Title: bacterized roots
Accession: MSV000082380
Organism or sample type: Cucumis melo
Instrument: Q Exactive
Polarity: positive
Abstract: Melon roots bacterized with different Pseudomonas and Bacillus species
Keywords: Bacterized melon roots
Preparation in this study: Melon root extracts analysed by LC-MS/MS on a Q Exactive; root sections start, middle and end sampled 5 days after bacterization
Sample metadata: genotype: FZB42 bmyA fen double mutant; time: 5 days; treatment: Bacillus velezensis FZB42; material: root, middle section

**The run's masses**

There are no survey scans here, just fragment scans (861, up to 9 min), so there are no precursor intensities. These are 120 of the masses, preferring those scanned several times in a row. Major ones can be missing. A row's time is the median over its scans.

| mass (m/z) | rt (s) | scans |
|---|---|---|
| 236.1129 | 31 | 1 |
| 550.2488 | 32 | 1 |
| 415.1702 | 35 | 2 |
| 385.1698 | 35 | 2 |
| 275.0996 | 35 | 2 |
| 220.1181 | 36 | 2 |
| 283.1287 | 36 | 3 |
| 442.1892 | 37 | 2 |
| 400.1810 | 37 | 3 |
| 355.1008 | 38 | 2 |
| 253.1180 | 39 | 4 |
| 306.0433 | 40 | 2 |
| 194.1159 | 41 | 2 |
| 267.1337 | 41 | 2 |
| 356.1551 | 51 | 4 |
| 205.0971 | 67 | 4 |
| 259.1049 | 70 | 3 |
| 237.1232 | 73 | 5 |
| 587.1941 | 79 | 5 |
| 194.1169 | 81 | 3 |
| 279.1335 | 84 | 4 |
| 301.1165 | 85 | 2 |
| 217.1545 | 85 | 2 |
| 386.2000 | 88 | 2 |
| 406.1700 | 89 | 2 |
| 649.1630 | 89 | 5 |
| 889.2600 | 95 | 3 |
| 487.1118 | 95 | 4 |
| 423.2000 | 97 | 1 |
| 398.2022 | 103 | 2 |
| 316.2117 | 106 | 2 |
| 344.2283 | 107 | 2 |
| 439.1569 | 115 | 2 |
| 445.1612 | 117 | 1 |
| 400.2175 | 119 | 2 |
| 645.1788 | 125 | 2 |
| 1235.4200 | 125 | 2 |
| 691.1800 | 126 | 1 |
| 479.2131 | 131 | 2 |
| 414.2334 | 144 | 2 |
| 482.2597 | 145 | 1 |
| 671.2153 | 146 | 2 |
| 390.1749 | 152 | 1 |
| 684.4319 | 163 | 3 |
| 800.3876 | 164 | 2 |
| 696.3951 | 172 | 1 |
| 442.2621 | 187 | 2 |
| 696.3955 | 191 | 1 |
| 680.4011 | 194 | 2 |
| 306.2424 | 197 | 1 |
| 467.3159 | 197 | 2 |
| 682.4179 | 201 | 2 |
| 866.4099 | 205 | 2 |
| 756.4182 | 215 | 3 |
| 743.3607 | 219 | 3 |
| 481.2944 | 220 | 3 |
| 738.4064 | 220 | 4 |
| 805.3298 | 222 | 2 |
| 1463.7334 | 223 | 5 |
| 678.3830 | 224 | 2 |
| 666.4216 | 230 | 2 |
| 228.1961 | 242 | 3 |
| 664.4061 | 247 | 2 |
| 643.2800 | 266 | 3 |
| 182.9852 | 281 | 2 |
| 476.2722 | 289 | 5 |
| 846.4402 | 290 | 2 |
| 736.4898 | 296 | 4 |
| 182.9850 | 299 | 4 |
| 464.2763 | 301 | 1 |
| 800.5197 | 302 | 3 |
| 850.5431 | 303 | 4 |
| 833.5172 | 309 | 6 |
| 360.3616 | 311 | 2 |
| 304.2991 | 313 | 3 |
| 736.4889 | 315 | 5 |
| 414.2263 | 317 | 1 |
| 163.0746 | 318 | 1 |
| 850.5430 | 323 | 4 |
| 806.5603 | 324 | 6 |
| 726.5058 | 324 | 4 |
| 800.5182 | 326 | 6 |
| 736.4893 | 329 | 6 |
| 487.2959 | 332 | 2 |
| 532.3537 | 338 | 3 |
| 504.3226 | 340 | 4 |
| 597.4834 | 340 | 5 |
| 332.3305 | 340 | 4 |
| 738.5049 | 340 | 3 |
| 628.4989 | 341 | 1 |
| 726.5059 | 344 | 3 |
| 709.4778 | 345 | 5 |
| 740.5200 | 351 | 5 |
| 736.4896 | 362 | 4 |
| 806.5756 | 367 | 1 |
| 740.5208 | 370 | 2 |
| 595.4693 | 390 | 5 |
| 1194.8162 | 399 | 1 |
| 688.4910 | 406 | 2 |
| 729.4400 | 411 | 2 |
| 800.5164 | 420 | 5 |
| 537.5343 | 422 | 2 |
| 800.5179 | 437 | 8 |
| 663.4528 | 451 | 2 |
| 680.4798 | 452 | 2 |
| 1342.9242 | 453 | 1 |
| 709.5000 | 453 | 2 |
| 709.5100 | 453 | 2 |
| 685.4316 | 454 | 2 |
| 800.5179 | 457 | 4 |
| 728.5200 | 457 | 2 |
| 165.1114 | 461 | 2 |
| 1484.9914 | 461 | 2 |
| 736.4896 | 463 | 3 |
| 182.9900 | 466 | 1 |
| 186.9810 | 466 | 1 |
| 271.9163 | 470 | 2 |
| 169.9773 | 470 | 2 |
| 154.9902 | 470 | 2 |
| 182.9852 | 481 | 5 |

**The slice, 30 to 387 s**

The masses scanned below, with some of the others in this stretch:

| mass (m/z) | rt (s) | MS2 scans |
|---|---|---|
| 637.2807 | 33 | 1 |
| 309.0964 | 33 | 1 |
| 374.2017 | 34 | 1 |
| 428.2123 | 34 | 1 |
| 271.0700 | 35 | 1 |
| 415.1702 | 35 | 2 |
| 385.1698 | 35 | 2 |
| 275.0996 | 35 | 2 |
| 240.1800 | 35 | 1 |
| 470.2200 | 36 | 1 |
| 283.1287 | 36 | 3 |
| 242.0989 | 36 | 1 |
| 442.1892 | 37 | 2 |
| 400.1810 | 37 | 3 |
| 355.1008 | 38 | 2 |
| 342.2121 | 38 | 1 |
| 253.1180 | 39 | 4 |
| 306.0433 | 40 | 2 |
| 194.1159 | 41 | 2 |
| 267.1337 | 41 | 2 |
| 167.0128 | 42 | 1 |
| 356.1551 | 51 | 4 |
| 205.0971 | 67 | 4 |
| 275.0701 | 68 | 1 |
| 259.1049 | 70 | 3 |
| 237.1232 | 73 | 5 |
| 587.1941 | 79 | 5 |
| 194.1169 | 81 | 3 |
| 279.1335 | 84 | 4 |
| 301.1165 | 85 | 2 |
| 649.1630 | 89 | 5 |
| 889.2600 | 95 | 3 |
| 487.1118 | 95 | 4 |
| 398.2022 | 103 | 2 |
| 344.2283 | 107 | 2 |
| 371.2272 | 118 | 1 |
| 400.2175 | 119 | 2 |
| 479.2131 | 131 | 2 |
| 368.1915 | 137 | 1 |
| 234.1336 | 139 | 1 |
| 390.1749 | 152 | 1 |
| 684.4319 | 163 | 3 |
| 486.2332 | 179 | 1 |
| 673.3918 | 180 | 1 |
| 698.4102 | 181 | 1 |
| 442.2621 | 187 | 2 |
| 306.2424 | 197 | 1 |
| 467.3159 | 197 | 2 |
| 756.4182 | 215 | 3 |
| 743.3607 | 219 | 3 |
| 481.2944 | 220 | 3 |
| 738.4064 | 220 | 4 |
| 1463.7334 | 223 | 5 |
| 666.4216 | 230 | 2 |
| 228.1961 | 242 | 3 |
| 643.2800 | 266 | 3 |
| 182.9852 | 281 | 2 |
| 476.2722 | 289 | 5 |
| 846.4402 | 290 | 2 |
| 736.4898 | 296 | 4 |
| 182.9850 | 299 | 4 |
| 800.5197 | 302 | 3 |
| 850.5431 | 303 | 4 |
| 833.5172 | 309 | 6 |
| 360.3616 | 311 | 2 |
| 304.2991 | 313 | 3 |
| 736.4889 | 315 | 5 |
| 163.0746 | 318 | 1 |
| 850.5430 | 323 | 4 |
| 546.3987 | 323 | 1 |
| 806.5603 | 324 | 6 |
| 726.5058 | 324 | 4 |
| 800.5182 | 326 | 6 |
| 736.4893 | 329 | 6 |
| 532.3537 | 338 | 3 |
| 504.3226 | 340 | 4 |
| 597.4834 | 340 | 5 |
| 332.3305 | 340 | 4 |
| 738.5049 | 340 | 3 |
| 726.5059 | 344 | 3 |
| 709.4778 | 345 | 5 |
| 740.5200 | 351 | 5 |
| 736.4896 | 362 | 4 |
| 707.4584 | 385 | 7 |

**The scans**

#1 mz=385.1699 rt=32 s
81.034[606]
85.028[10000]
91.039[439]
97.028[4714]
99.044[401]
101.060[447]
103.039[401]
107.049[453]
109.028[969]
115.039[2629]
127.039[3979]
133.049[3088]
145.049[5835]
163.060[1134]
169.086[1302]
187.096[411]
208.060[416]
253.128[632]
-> Ion C15H29O11+, likely [M+H]+ of C15H28O11; structure open.
Peaks: 81.034 C5H5O+ | 85.028 C4H5O2+ | 91.039 C3H7O3+ | 97.028 C5H5O2+ | 99.044 C5H7O2+ | 101.060 C5H9O2+ | 103.039 C4H7O3+ | 107.049 C7H7O+ | 109.028 C6H5O2+ | 115.039 C5H7O3+ | 127.039 C6H7O3+ | 133.049 C5H9O4+ | 145.049 C6H9O4+ | 163.060 C6H11O5+ | 169.086 C9H13O3+ | 187.096 C9H15O4+ (loss of C6H14O7) | 253.128 C10H21O7+ (loss of C5H8O4)

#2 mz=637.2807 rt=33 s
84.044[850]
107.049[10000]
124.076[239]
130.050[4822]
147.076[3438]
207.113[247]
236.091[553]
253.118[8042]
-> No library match. Formula candidates: C27H45N2O15+, score 0.50. Small ions: 147.076 C5H11N2O3+, 130.050 C5H8NO3+, 107.049 C7H7O+, 84.044 C4H6NO+.

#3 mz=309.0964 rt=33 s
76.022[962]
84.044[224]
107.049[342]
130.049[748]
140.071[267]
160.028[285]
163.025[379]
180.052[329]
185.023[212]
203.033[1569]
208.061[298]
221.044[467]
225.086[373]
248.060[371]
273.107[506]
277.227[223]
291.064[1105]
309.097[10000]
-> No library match. Formula: undetermined. Small ions: 140.071 C7H10NO2+, 130.049 C5H8NO3+, 107.049 C7H7O+, 84.044 C4H6NO+.

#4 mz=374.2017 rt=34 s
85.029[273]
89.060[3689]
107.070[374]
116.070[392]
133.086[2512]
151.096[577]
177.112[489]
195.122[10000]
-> [M+NH4]+ of C14H28O10; a weak lead is OCCOCCOCCOCCOC1OC(CO)C(O)C(O)C1O or something close to it.
Peaks: 89.060 C4H9O2+ | 133.086 C6H13O3+ | 151.096 C6H15O4+ | 177.112 C8H17O4+ (loss of C6H15NO6) | 195.122 C8H19O5+ (loss of C6H13NO5)

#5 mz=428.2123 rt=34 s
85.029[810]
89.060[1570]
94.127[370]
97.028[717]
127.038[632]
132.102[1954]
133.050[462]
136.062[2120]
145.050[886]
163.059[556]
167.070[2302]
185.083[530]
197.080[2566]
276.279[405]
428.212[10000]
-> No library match. Formula: undetermined. Small ions: 145.050 C6H9O4+, 136.062 C5H6N5+, 132.102 C6H14NO2+, 97.028 C5H5O2+, 89.060 C4H9O2+, 85.029 C4H5O2+. Possible markers: 136.062 (protonated adenine), 89.060 (polyethylene glycol unit).

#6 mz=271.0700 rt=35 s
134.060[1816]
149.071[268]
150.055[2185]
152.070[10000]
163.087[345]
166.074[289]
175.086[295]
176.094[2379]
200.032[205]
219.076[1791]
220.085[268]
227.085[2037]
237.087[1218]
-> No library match. Formula candidates: C14H11N2O4+, score 0.10. Small ions: 152.070 C8H10NO2+.

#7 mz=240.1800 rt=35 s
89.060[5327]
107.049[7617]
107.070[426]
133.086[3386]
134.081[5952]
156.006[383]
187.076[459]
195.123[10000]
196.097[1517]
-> [M+NH4]+ of C10H22O5; best candidate, uncertain: 3,6,9,12-Tetraoxatetradecan-1-ol, CCOCCOCCOCCOCCO. Likely class: Organooxygen compounds. A better scan would help confirm this.
Peaks: 89.060 C4H9O2+ | 107.049 C7H7O+ | 107.070 C4H11O3+ (loss of C6H15NO2) | 195.123 C8H19O5+ (loss of C2H7N)
Structure candidates for C10H22O5 [M+NH4]+, most likely first: 0.66 3,6,9,12-Tetraoxatetradecan-1-ol, CCOCCOCCOCCOCCO | 0.34 not listed

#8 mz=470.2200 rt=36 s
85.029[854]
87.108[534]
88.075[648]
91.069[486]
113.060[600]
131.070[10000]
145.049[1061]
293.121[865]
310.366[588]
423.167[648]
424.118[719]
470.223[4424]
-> Ion C19H36NO12+, likely [M+NH4]+ of C19H32O12; structure open.
Peaks: 85.029 C4H5O2+ | 113.060 C6H9O2+ | 131.070 C6H11O3+ | 145.049 C6H9O4+ | 293.121 C12H21O8+ (loss of C7H15NO4) | 470.223 C19H36NO12+ precursor

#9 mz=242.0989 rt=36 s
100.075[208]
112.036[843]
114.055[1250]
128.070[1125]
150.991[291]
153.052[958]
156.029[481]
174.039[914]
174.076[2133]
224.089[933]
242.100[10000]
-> Ion C9H17NNaO5+, likely [M+Na]+ of C9H17NO5; structure open.
Peaks: 100.075 C5H10NO+ (loss of C4H7NaO4) | 112.036 C3H7NNaO2+ (loss of C6H10O3) | 114.055 C5H8NO2+ (loss of C4H9NaO3) | 128.070 C6H10NO2+ (loss of C3H7NaO3) | 153.052 C6H10NaO3+ (loss of C3H7NO2) | 174.076 C7H12NO4+ (loss of C2H5NaO) | 224.089 C9H15NNaO4+ (loss of H2O) | 242.100 C9H17NNaO5+ precursor
Structure candidates for C9H17NO5 [M+Na]+, most likely first: 0.23 pantothenic acid, CC(C)(CO)C(O)C(=O)NCCC(=O)O | 0.77 not listed

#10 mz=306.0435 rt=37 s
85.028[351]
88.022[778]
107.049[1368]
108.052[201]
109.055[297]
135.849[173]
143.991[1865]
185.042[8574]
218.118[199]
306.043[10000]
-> [M+Na]+ of C9H17NO5S2, probably CN(C)C(=S)SC1OC(CO)C(O)C(O)C1O.
Peaks: 85.028 C4H5O2+ | 88.022 C3H6NS+ | 107.049 C7H7O+ | 143.991 C3H7NNaS2+ (loss of C6H10O5) | 306.043 C9H17NNaO5S2+ precursor
Structure candidates for C9H17NO5S2 [M+Na]+, most likely first: 0.74 CN(C)C(=S)SC1OC(CO)C(O)C(O)C1O | 0.26 not listed

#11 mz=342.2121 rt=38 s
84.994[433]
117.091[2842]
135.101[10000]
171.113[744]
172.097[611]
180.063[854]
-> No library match. Formula candidates: C14H32NO8+, score 0.54. The first would be C14H28O8 as [M+NH4]+. If C14H32NO8+: assigned ions: 172.097 C8H14NO3+, 135.101 C6H15O3+, 117.091 C6H13O2+.

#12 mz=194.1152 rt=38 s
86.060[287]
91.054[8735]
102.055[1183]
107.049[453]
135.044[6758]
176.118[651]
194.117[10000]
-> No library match. Formula: undetermined. Small ions: 102.055 C4H8NO2+.

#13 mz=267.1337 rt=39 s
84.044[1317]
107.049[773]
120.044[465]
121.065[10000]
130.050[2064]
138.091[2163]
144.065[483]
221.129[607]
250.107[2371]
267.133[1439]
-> [M+H]+ of C13H18N2O4, probably gamma-glutamyltyramine, NC(CCC(=O)NCCc1ccc(O)cc1)C(=O)O.
Peaks: 84.044 C4H6NO+ (loss of C9H13NO3) | 107.049 C7H7O+ hydroxybenzyl | 120.044 C7H6NO+ (loss of C6H13NO3) | 121.065 C8H9O+ (*CCc1ccc(O)cc1) | 130.050 C5H8NO3+ (*C(=O)CCC(N)C(=O)O) | 138.091 C8H12NO+ (*NCCc1ccc(O)cc1) | 144.065 C6H10NO3+ (loss of C7H9NO) | 221.129 C12H17N2O2+ (loss of CH2O2) | 250.107 C13H16NO4+ (loss of NH3) | 267.133 C13H19N2O4+ precursor
Structure candidates for C13H18N2O4 [M+H]+, most likely first: 0.71 gamma-glutamyltyramine, NC(CCC(=O)NCCc1ccc(O)cc1)C(=O)O | 0.03 NC(=O)CCC(NCCc1ccc(O)cc1)C(=O)O | 0.26 not listed

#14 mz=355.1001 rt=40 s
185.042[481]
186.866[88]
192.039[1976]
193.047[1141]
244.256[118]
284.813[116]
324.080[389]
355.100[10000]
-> [M+Na]+ of C14H20O9; a weak lead is Leonuriside A, COc1cc(O)cc(OC)c1OC1OC(CO)C(O)C(O)C1O or something close to it.
Peaks: 185.042 C6H10NaO5+ (loss of C8H10O4) | 192.039 C8H9NaO4+• | 193.047 C8H10NaO4+ (loss of C6H10O5) | 324.080 C13H17NaO8+• | 355.100 C14H20NaO9+ precursor
Structure candidates for C14H20O9 [M+Na]+, most likely first: 0.32 Leonuriside A, COc1cc(O)cc(OC)c1OC1OC(CO)C(O)C(O)C1O | 0.16 Koaburaside, COc1cc(OC2OC(CO)C(O)C(O)C2O)cc(OC)c1O | 0.52 not listed

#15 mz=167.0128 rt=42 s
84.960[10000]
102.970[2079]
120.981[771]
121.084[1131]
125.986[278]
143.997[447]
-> Reads as inorganic or metal-containing ion.

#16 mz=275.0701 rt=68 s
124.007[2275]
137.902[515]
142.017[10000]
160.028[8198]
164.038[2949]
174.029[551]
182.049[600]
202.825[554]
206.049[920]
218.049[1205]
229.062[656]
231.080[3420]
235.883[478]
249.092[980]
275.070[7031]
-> Probably not a sample metabolite as such: calcium adduct ion, CaC12H15N2O3+.

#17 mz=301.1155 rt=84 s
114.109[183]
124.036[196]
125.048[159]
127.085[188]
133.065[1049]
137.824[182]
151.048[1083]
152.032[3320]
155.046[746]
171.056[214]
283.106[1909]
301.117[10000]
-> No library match. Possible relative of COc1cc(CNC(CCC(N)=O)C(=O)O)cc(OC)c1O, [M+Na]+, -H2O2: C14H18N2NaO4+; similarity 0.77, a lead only. Formula candidates: C14H18N2NaO4+, score 0.25. Losses from the precursor: H2O to 283.106.

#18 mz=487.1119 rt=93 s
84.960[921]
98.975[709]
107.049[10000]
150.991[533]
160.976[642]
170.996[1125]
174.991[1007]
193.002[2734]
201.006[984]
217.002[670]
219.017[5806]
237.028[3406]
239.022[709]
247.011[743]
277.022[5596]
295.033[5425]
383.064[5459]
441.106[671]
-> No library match. Formula candidates: C18H23N4O10S+, score 0.23. Small ions: 107.049 C7H7O+.

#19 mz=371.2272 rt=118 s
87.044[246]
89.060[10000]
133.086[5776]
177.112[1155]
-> [M+H]+ of C16H34O9: Octaethylene glycol, OCCOCCOCCOCCOCCOCCOCCOCCO.
Peaks: 89.060 C4H9O2+ (*CCOCCO) | 133.086 C6H13O3+ (*CCOCCOCCO) | 177.112 C8H17O4+ (*CCOCCOCCOCCO)
Structure candidates for C16H34O9 [M+H]+, most likely first: 0.92 Octaethylene glycol, OCCOCCOCCOCCOCCOCCOCCOCCO | 0.08 not listed

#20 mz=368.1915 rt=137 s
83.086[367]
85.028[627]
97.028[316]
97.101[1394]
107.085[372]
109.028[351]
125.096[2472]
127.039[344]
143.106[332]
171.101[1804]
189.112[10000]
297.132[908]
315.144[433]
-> Ion C15H30NO9+, likely [M+NH4]+ of C15H26O9; structure open.
Peaks: 85.028 C4H5O2+ | 97.101 C7H13+ | 125.096 C8H13O+ | 171.101 C9H15O3+ (loss of C6H15NO6) | 189.112 C9H17O4+ (loss of C6H13NO5) | 297.132 C15H21O6+ | 315.144 C15H23O7+ (loss of 2 H2O + NH3)
Structure candidates for C15H26O9 [M+NH4]+, most likely first: 0.18 AzAG, O=C(O)CCCCCCCC(=O)OC1OC(CO)C(O)C(O)C1O | 0.82 not listed

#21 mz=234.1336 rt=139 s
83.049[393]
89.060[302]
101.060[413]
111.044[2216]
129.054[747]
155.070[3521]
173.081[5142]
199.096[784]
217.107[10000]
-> The ion is C10H20NO5+.
Peaks: 101.060 C5H9O2+ (loss of C5H11NO3) | 111.044 C6H7O2+ | 129.054 C6H9O3+ (loss of C4H11NO2) | 155.070 C8H11O3+ | 173.081 C8H13O4+ (loss of C2H7NO) | 199.096 C10H15O4+ (loss of H2O + NH3) | 217.107 C10H17O5+ (loss of NH3)

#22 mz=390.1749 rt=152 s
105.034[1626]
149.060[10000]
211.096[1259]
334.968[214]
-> Ion C17H28NO9+, likely [M+NH4]+ of C17H24O9; structure open.
Peaks: 105.034 C7H5O+ | 149.060 C9H9O2+ | 211.096 C11H15O4+ (loss of C6H13NO5)
Structure candidates for C17H24O9 [M+NH4]+, most likely first: 0.22 O=C(OCCOCCOC1OC(CO)C(O)C(O)C1O)c1ccccc1 (in silico) | 0.78 not listed

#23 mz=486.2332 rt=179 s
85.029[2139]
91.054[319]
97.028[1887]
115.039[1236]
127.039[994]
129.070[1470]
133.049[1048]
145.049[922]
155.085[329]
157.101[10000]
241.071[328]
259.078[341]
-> Ion C23H36NO10+, likely [M+NH4]+ of C23H32O10; structure open.
Peaks: 85.029 C4H5O2+ | 97.028 C5H5O2+ | 115.039 C5H7O3+ | 127.039 C6H7O3+ | 129.070 C10H9+ | 133.049 C5H9O4+ | 145.049 C6H9O4+ | 157.101 C12H13+

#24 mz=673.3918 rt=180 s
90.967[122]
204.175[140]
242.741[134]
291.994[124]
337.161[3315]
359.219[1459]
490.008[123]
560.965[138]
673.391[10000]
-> Tentative composition C36H58NaO10+. Likely class: Steroids and steroid derivatives.
Peaks: 337.161 C16H26NaO6+ | 359.219 C20H32NaO4+ | 673.391 C36H58NaO10+ precursor

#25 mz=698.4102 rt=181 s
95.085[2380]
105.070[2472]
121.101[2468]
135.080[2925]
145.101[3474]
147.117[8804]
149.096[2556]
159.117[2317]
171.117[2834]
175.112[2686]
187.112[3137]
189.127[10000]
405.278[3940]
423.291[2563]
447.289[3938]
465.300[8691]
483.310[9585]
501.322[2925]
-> The ion is C36H60NO12+.
Peaks: 95.085 C7H11+ | 105.070 C8H9+ | 121.101 C9H13+ | 135.080 C9H11O+ | 145.101 C11H13+ | 147.117 C11H15+ | 149.096 C10H13O+ | 159.117 C12H15+ | 171.117 C13H15+ | 175.112 C12H15O+ | 187.112 C13H15O+ | 189.127 C13H17O+

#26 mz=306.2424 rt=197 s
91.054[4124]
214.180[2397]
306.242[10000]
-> The ion is C19H32NO2+.
Peaks: 91.054 C7H7+ | 214.180 C12H24NO2+ (loss of C7H8) | 306.242 C19H32NO2+ precursor

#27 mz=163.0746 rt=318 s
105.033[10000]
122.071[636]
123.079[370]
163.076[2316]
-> Tentative composition C10H11O2+.
Peaks: 105.033 C7H5O+ (loss of C3H6O) | 163.076 C10H11O2+ precursor
Structure candidates for C10H10O2 [M+H]+, most likely first: 0.26 Allyl benzoate, C=CCOC(=O)c1ccccc1 | 0.74 not listed

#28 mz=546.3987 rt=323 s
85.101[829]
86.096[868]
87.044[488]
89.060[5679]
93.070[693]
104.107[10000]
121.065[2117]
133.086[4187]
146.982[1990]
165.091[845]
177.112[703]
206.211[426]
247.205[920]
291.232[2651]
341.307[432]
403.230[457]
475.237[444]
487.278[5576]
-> Tentative composition C29H56NO8+. A better scan would help confirm this.
Peaks: 85.101 C6H13+ | 87.044 C4H7O2+ | 93.070 C7H9+ | 121.065 C8H9O+ | 165.091 C10H13O2+ | 247.205 C17H27O+ | 291.232 C19H31O2+

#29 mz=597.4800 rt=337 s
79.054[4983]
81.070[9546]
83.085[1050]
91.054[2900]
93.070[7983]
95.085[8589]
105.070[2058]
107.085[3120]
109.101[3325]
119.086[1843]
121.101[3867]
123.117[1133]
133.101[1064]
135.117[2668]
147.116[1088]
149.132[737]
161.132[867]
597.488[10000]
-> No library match. Formula: undetermined. Small ions: 161.132 C12H17+, 149.132 C11H17+, 147.116 C11H15+, 135.117 C10H15+, 133.101 C10H13+, 123.117 C9H15+, 121.101 C9H13+, 119.086 C9H11+, 109.101 C8H13+, 107.085 C8H11+, 105.070 C8H9+, 95.085 C7H11+, 93.070 C7H9+, 91.054 C7H7+, 83.085 C6H11+, 81.070 C6H9+, 79.054 C6H7+. Possible markers: 91.054 (benzyl or tropylium).

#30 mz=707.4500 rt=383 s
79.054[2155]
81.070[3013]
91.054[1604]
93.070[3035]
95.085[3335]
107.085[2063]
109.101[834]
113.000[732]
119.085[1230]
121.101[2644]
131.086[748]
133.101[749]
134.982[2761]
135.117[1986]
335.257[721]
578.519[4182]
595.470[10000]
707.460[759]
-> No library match. Formula: undetermined. Small ions: 135.117 C10H15+, 133.101 C10H13+, 131.086 C10H11+, 121.101 C9H13+, 119.085 C9H11+, 109.101 C8H13+, 107.085 C8H11+, 95.085 C7H11+, 93.070 C7H9+, 91.054 C7H7+, 81.070 C6H9+, 79.054 C6H7+. Possible markers: 91.054 (benzyl or tropylium).

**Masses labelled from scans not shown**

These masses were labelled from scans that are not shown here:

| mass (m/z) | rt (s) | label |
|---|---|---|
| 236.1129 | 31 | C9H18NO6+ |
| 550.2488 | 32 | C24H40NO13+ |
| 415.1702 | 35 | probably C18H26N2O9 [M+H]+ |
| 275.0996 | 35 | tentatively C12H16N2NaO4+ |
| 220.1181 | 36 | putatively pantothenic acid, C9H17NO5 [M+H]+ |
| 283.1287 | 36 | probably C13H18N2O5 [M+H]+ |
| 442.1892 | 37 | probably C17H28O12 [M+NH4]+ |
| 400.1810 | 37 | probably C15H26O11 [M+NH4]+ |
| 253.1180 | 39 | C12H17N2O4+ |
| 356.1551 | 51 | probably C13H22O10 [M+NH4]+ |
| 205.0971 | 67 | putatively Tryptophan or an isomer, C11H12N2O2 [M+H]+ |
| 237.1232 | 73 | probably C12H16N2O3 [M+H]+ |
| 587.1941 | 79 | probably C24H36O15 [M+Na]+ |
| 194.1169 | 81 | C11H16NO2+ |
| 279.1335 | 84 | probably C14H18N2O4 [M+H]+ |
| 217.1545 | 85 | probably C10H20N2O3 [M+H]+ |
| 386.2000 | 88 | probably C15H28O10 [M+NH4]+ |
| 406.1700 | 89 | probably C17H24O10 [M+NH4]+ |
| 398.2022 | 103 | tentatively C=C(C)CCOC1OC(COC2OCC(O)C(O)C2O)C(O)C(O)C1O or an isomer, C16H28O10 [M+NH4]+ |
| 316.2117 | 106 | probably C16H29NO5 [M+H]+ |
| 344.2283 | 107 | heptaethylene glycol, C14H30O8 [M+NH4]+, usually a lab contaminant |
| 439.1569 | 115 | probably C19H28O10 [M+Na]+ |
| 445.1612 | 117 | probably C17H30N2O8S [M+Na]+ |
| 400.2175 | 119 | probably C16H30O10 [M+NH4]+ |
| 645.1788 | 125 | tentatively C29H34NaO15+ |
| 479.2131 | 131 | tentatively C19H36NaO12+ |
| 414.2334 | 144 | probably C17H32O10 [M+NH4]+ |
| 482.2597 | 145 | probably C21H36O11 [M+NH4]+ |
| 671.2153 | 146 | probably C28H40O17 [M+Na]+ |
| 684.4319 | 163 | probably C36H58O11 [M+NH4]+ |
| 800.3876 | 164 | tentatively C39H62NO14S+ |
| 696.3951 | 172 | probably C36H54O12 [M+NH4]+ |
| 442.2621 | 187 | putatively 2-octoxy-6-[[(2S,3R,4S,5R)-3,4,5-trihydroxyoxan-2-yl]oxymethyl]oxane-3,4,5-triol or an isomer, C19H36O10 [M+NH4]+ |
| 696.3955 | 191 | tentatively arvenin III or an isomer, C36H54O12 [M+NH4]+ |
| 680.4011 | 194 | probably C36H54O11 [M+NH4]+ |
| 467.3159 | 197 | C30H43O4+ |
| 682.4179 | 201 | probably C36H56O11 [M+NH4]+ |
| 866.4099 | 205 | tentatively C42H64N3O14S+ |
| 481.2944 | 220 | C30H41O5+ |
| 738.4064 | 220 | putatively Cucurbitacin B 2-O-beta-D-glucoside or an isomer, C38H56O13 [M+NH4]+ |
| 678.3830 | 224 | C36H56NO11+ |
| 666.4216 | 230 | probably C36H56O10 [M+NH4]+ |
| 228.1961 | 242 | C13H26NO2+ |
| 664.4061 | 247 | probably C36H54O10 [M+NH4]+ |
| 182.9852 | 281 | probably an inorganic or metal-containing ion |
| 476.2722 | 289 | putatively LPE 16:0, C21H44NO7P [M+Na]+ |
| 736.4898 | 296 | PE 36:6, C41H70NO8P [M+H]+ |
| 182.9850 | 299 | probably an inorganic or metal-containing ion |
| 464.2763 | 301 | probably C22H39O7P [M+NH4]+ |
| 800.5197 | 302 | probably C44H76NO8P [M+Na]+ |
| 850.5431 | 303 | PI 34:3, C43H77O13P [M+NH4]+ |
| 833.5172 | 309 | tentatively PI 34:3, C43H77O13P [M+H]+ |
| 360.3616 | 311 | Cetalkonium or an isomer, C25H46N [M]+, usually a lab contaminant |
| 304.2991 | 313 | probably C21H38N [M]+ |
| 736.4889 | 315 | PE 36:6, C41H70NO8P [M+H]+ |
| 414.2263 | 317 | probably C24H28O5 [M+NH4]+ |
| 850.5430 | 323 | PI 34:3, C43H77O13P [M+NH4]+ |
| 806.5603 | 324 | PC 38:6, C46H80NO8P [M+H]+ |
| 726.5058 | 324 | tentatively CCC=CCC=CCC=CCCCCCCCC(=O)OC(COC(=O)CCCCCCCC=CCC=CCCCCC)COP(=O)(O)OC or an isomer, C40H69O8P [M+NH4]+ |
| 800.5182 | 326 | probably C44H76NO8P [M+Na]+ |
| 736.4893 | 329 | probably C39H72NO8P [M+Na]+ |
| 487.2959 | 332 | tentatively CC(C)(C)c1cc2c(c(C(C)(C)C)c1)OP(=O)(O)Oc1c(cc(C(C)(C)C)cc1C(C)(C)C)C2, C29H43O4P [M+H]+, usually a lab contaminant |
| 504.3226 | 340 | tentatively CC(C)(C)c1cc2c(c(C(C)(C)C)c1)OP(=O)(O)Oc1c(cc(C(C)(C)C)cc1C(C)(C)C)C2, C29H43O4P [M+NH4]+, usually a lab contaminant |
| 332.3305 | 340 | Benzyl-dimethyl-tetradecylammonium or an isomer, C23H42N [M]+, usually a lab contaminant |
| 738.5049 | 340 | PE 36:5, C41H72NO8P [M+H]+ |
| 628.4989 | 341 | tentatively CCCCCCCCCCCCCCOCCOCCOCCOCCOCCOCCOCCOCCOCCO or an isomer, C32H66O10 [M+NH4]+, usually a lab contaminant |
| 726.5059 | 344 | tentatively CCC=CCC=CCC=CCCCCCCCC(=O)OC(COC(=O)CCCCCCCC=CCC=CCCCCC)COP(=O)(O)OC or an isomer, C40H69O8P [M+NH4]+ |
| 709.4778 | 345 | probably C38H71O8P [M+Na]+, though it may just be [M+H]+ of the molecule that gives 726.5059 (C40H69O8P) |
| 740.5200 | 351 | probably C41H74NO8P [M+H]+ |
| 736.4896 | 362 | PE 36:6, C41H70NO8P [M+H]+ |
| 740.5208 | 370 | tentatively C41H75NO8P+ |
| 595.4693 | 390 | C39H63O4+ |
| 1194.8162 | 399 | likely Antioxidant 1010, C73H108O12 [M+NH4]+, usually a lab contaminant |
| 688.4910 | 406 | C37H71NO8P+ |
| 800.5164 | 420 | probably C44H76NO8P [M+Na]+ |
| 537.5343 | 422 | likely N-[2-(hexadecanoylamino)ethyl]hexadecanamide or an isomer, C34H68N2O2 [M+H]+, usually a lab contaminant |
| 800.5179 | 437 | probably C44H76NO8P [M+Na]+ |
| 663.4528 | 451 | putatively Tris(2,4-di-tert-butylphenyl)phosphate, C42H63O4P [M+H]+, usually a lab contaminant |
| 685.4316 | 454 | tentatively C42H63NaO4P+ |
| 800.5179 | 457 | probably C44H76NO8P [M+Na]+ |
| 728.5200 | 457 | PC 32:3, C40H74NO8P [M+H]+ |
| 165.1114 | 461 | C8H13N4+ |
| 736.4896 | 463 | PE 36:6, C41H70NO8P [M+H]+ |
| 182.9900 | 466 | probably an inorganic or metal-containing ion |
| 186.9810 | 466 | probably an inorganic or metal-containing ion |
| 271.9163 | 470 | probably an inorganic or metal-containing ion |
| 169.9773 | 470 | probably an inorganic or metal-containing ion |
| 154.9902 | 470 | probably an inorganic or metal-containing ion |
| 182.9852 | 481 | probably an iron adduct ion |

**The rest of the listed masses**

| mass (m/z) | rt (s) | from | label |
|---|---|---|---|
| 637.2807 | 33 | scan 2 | not assigned |
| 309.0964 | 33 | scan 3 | not assigned |
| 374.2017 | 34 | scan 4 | tentatively OCCOCCOCCOCCOC1OC(CO)C(O)C(O)C1O or an isomer, C14H28O10 [M+NH4]+, usually a lab contaminant |
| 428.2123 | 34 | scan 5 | not assigned |
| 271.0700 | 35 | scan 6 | not assigned |
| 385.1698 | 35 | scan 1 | probably C15H28O11 [M+H]+ |
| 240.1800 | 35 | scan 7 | tentatively 3,6,9,12-Tetraoxatetradecan-1-ol, C10H22O5 [M+NH4]+, usually a lab contaminant |
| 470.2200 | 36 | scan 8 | probably C19H32O12 [M+NH4]+ |
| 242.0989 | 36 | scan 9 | probably C9H17NO5 [M+Na]+ |
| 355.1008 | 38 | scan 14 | tentatively Leonuriside A or an isomer, C14H20O9 [M+Na]+ |
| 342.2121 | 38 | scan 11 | not assigned |
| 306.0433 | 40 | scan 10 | likely CN(C)C(=S)SC1OC(CO)C(O)C(O)C1O, C9H17NO5S2 [M+Na]+ |
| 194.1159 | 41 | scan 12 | not assigned |
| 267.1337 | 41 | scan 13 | likely gamma-glutamyltyramine, C13H18N2O4 [M+H]+ |
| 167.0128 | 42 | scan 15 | probably an inorganic or metal-containing ion |
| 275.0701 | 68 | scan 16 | probably a calcium adduct ion |
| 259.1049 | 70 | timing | probably [M+Na]+ of the molecule that gives 237.1232 (C12H16N2O3) |
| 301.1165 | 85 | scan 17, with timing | probably [M+Na]+ of the molecule that gives 279.1335 (C14H18N2O4) |
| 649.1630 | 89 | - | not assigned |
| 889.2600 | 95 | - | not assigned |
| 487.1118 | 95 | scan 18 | not assigned |
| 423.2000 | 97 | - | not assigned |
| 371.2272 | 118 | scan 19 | Octaethylene glycol, C16H34O9 [M+H]+, usually a lab contaminant |
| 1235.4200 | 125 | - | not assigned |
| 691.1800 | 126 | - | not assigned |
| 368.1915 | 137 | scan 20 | probably C15H26O9 [M+NH4]+ |
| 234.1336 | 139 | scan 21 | C10H20NO5+ |
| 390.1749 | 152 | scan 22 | probably C17H24O9 [M+NH4]+ |
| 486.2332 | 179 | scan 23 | probably C23H32O10 [M+NH4]+ |
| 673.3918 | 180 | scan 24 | tentatively C36H58NaO10+ |
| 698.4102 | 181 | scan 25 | C36H60NO12+ |
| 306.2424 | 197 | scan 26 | C19H32NO2+ |
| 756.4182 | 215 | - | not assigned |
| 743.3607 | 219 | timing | probably [M+Na]+ of the molecule that gives 738.4064 (putatively Cucurbitacin B 2-O-beta-D-glucoside or an isomer) |
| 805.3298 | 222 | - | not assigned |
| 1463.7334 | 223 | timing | probably [2M+Na]+ of the molecule that gives 738.4064 (putatively Cucurbitacin B 2-O-beta-D-glucoside or an isomer) |
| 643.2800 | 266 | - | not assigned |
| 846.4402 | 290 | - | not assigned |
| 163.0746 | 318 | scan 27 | tentatively C10H11O2+ |
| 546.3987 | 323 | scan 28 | tentatively C29H56NO8+ |
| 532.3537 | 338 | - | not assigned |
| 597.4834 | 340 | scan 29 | not assigned |
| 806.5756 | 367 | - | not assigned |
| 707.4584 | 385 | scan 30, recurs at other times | not assigned (perhaps background, or a peak's tail) |
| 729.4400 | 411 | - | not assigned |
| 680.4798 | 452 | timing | probably [M+NH4]+ of the molecule that gives 663.4528 (putatively Tris(2,4-di-tert-butylphenyl)phosphate), usually a lab contaminant |
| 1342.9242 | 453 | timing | probably [2M+NH4]+ of the molecule that gives 663.4528 (putatively Tris(2,4-di-tert-butylphenyl)phosphate), usually a lab contaminant |
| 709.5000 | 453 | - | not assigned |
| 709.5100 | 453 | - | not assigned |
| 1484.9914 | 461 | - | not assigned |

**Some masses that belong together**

- At 73 s, 2 masses probably come from one molecule, C12H16N2O3: 237.1232 [M+H]+ and 259.1049 [M+Na]+.
- At 84 s, 2 masses probably come from one molecule, C14H18N2O4: 279.1335 [M+H]+ and 301.1165 [M+Na]+.
- At 220 s, 3 masses probably come from one molecule, putatively Cucurbitacin B 2-O-beta-D-glucoside or an isomer (C38H56O13): 738.4064 [M+NH4]+, 743.3607 [M+Na]+ and 1463.7334 [2M+Na]+.
- At 451 s, 3 masses probably come from one molecule, putatively Tris(2,4-di-tert-butylphenyl)phosphate (C42H63O4P), usually a lab contaminant: 663.4528 [M+H]+, 680.4798 [M+NH4]+ and 1342.9242 [2M+NH4]+.